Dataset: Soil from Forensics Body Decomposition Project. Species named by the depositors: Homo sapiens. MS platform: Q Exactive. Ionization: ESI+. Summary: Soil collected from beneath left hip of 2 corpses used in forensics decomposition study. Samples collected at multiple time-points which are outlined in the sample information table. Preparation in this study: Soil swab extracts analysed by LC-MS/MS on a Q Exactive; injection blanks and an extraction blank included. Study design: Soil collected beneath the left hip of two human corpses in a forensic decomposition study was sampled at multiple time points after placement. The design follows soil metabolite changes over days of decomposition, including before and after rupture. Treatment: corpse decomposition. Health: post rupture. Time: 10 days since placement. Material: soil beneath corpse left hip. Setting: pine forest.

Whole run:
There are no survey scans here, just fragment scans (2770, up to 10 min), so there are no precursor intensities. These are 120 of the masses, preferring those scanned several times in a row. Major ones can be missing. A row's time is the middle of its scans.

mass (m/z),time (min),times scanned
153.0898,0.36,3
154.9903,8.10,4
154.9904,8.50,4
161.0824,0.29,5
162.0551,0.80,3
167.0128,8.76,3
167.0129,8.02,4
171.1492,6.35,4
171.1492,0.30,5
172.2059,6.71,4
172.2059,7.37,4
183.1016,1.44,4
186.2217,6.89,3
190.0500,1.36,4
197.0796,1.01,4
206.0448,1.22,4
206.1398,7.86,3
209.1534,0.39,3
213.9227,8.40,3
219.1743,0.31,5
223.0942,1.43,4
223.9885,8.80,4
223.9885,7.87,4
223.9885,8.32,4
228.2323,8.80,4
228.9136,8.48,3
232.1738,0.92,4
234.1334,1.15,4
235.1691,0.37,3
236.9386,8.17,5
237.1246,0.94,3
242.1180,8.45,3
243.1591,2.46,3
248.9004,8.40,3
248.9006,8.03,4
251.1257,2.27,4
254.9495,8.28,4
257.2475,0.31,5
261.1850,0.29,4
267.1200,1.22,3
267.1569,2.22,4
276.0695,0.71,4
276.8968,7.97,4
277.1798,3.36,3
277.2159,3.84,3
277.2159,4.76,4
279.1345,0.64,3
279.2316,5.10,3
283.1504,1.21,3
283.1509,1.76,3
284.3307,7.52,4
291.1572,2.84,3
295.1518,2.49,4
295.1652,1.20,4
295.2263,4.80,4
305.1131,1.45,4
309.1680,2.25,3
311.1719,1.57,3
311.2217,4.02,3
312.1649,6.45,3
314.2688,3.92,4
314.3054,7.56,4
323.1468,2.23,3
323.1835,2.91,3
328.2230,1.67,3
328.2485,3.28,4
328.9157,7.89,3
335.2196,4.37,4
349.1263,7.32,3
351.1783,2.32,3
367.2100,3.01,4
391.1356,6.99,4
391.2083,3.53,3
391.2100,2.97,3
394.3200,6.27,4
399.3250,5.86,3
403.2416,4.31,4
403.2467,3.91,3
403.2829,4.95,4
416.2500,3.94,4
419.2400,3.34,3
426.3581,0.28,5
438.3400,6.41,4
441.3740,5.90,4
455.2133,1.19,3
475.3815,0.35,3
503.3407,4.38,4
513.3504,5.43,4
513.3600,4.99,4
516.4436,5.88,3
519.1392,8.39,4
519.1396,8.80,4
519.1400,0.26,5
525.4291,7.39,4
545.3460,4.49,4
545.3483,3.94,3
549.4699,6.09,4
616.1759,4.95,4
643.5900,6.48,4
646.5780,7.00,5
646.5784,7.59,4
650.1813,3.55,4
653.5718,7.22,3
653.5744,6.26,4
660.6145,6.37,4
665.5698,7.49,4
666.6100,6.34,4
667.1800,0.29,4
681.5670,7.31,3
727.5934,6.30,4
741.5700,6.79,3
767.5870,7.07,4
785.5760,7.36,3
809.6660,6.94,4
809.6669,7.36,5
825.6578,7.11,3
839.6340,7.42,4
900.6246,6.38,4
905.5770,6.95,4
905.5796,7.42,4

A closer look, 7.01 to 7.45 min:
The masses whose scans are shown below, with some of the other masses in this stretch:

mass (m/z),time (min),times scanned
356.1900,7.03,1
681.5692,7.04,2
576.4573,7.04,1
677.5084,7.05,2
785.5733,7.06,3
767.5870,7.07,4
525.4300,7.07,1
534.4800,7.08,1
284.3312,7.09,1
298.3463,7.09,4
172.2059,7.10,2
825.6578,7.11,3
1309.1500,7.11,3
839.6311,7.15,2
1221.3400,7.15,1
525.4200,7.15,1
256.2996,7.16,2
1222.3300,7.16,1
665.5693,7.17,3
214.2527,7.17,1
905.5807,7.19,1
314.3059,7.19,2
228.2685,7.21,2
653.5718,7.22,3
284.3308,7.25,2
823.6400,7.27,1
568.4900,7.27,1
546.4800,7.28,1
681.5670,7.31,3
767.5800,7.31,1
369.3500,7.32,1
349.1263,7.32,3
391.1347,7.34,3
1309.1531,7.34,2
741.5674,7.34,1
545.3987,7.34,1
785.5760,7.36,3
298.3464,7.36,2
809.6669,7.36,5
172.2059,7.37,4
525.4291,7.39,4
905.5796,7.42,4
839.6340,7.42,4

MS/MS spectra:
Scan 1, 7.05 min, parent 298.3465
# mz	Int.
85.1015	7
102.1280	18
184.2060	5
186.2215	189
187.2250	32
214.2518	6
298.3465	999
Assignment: Ion formula C20H44N+; adduct and structure open. Likely class: Organonitrogen compounds.
Fragment ions: m/z 102.1280 C6H16N+; m/z 186.2215 C12H28N+; m/z 298.3465 precursor

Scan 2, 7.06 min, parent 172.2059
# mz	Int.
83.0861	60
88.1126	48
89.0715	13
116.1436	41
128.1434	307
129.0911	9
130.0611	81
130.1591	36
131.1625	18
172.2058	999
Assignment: Ion C11H26N+, likely [M+H]+ of C11H25N; structure open. Likely class: Organonitrogen compounds.
Fragment ions: m/z 83.0861 C6H11+; m/z 88.1126 C5H14N+; m/z 116.1436 C7H18N+; m/z 128.1434 C8H18N+; m/z 130.1591 C8H20N+; m/z 172.2058 precursor

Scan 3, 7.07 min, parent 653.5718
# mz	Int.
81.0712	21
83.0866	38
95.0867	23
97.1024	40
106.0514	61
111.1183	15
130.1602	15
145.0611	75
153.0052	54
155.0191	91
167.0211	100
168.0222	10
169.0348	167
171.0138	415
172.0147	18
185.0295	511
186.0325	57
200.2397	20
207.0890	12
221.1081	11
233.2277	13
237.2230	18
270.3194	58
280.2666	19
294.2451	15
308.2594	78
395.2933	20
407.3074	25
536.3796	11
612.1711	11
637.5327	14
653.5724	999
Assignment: Fragments with one fitting formula: 97.1024 C7H13+, 83.0866 C6H11+.

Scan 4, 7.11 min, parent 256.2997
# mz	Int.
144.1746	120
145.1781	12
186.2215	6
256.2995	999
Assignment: Ion formula C17H38N+; adduct and structure open. Likely class: Organonitrogen compounds.
Fragment ions: m/z 144.1746 C9H22N+; m/z 186.2215 C12H28N+; m/z 256.2995 precursor

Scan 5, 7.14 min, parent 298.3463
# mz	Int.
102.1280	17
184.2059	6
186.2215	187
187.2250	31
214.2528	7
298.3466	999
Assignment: Ion formula C20H44N+; adduct and structure open. Likely class: Organonitrogen compounds.
Fragment ions: m/z 102.1280 C6H16N+; m/z 186.2215 C12H28N+; m/z 298.3466 precursor

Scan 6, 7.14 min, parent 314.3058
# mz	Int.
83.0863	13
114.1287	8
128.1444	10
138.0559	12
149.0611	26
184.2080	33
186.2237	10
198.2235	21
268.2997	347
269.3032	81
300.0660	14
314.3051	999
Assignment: Ion C19H40NO2+, likely [M+H]+ of C19H39NO2; structure open. Likely class: Carboxylic acids and derivatives.
Fragment ions: m/z 268.2997 C18H38N+; m/z 314.3051 precursor

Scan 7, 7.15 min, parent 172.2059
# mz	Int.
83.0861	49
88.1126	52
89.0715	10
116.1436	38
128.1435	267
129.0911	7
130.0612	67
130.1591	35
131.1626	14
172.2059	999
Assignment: Ion C11H26N+, likely [M+H]+ of C11H25N; structure open. Likely class: Organonitrogen compounds.
Fragment ions: m/z 83.0861 C6H11+; m/z 88.1126 C5H14N+; m/z 116.1436 C7H18N+; m/z 128.1435 C8H18N+; m/z 130.1591 C8H20N+; m/z 172.2059 precursor

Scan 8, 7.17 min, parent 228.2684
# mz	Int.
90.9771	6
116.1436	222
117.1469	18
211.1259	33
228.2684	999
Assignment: Ion formula C15H34N+; adduct and structure open. Likely class: Organonitrogen compounds.
Fragment ions: m/z 116.1436 C7H18N+; m/z 228.2684 precursor

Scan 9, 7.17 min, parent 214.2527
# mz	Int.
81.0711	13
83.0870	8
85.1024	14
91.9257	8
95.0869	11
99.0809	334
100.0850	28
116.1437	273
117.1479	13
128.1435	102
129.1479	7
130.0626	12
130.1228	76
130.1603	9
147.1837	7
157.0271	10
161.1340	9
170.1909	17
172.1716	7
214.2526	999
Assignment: Ion formula C14H32N+; adduct and structure open.

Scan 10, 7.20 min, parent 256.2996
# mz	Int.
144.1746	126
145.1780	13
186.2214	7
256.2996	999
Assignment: Ion formula C17H38N+; adduct and structure open. Likely class: Organonitrogen compounds.
Fragment ions: m/z 144.1746 C9H22N+; m/z 186.2214 C12H28N+; m/z 256.2996 precursor

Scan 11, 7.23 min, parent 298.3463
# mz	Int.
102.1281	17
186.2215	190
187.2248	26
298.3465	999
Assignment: Ion formula C20H44N+; adduct and structure open. Likely class: Organonitrogen compounds.
Fragment ions: m/z 102.1281 C6H16N+; m/z 186.2215 C12H28N+; m/z 298.3465 precursor

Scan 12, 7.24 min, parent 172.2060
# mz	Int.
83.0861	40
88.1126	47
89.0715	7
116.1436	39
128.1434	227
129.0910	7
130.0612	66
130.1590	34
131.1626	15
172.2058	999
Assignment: Ion C11H26N+, likely [M+H]+ of C11H25N; structure open. Likely class: Organonitrogen compounds.
Fragment ions: m/z 83.0861 C6H11+; m/z 88.1126 C5H14N+; m/z 116.1436 C7H18N+; m/z 128.1434 C8H18N+; m/z 130.1590 C8H20N+; m/z 172.2058 precursor

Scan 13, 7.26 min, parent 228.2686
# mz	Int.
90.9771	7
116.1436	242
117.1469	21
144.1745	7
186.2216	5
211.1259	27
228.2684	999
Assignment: Ion formula C15H34N+; adduct and structure open. Likely class: Organonitrogen compounds.
Fragment ions: m/z 116.1436 C7H18N+; m/z 228.2684 precursor

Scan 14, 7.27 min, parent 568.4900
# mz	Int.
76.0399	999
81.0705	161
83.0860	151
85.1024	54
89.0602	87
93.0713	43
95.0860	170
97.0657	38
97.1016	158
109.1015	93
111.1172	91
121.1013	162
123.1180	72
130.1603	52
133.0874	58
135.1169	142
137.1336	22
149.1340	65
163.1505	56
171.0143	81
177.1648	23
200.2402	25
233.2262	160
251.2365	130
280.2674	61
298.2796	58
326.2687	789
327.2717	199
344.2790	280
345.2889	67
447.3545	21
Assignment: Ion C34H66NO5+, likely [M+H]+ of C34H65NO5; structure open. Likely class: Carboxylic acids and derivatives.
Fragment ions: m/z 76.0399 C2H6NO2+; m/z 81.0705 C6H9+; m/z 83.0860 C6H11+; m/z 85.1024 C6H13+; m/z 95.0860 C7H11+; m/z 97.1016 C7H13+; m/z 109.1015 C8H13+; m/z 111.1172 C8H15+; m/z 123.1180 C9H15+; m/z 130.1603 C8H20N+; m/z 233.2262 C17H29+; m/z 251.2365 C17H31O+; m/z 326.2687 C19H36NO3+; m/z 344.2790 C19H38NO4+
Structure candidates for C34H65NO5 [M+H]+, most likely first: 0.48 CC(C)CCCCCCCCCCCC(=O)OC(CCCCCCCCCCCC(C)C)CC(=O)NCC(=O)O; 0.52 not listed

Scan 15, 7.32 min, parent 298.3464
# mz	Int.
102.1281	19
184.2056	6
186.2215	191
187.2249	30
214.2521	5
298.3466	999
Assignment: Ion formula C20H44N+; adduct and structure open. Likely class: Organonitrogen compounds.
Fragment ions: m/z 102.1281 C6H16N+; m/z 186.2215 C12H28N+; m/z 298.3466 precursor

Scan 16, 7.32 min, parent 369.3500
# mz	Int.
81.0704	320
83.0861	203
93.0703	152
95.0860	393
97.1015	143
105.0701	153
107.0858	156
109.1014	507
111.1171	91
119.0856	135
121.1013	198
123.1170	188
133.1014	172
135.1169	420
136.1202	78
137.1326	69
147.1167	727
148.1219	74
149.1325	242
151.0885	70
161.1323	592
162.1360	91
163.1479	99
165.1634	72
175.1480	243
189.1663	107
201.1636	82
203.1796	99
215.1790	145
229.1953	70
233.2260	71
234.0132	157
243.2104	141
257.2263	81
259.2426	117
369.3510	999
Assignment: Ion formula C27H45+; adduct and structure open. Likely class: Steroids and steroid derivatives.
Fragment ions: m/z 81.0704 C6H9+; m/z 83.0861 C6H11+; m/z 93.0703 C7H9+; m/z 95.0860 C7H11+; m/z 97.1015 C7H13+; m/z 105.0701 C8H9+; m/z 107.0858 C8H11+; m/z 109.1014 C8H13+; m/z 111.1171 C8H15+; m/z 119.0856 C9H11+; m/z 123.1170 C9H15+; m/z 137.1326 C10H17+; m/z 149.1325 C11H17+; m/z 161.1323 C12H17+; m/z 163.1479 C12H19+; m/z 165.1634 C12H21+; m/z 175.1480 C13H19+; m/z 201.1636 C15H21+; m/z 203.1796 C15H23+; m/z 215.1790 C16H23+; m/z 229.1953 C17H25+; m/z 233.2260 C17H29+; m/z 243.2104 C18H27+; m/z 257.2263 C19H29+; m/z 259.2426 C19H31+; m/z 369.3510 precursor

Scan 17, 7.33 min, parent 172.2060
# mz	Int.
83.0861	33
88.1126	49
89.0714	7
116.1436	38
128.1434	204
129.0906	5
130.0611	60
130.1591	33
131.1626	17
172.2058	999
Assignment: Ion C11H26N+, likely [M+H]+ of C11H25N; structure open. Likely class: Organonitrogen compounds.
Fragment ions: m/z 83.0861 C6H11+; m/z 88.1126 C5H14N+; m/z 116.1436 C7H18N+; m/z 128.1434 C8H18N+; m/z 130.1591 C8H20N+; m/z 172.2058 precursor

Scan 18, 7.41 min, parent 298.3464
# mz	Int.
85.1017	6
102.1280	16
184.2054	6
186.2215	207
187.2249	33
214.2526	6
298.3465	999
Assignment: Ion formula C20H44N+; adduct and structure open. Likely class: Organonitrogen compounds.
Fragment ions: m/z 102.1280 C6H16N+; m/z 186.2215 C12H28N+; m/z 298.3465 precursor

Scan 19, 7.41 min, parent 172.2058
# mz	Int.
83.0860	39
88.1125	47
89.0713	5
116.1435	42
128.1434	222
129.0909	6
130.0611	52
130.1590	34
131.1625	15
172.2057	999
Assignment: Ion C11H26N+, likely [M+H]+ of C11H25N; structure open. Likely class: Organonitrogen compounds.
Fragment ions: m/z 83.0860 C6H11+; m/z 88.1125 C5H14N+; m/z 116.1435 C7H18N+; m/z 128.1434 C8H18N+; m/z 130.1590 C8H20N+; m/z 172.2057 precursor

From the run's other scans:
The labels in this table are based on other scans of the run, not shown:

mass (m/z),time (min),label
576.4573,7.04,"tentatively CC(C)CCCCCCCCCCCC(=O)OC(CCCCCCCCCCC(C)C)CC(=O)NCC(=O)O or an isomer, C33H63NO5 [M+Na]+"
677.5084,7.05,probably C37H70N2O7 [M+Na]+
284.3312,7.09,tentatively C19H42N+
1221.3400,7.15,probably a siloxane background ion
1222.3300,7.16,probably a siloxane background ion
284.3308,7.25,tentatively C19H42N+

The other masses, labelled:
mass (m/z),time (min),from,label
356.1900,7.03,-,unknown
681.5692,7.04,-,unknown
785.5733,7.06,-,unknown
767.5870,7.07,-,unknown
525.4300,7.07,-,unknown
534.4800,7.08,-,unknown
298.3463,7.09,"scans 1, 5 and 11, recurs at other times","C20H44N+ (perhaps background, or a peak's tail)"
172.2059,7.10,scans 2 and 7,probably C11H25N [M+H]+
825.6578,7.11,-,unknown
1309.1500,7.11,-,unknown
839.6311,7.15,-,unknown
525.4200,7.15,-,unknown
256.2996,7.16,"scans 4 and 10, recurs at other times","C17H38N+ (perhaps background, or a peak's tail)"
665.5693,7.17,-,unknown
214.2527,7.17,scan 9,probably C14H32N+
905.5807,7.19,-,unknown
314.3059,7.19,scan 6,probably C19H39NO2 [M+H]+
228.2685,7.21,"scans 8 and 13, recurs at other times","C15H34N+ (perhaps background, or a peak's tail)"
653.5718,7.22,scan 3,unknown
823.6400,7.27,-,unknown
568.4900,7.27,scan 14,probably C34H65NO5 [M+H]+
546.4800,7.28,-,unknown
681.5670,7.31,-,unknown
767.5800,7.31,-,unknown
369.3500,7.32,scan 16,C27H45+
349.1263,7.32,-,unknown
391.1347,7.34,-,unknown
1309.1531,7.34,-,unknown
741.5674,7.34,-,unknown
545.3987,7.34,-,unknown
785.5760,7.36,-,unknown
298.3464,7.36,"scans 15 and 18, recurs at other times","C20H44N+ (perhaps background, or a peak's tail)"
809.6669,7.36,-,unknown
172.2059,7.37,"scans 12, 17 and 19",probably C11H25N [M+H]+
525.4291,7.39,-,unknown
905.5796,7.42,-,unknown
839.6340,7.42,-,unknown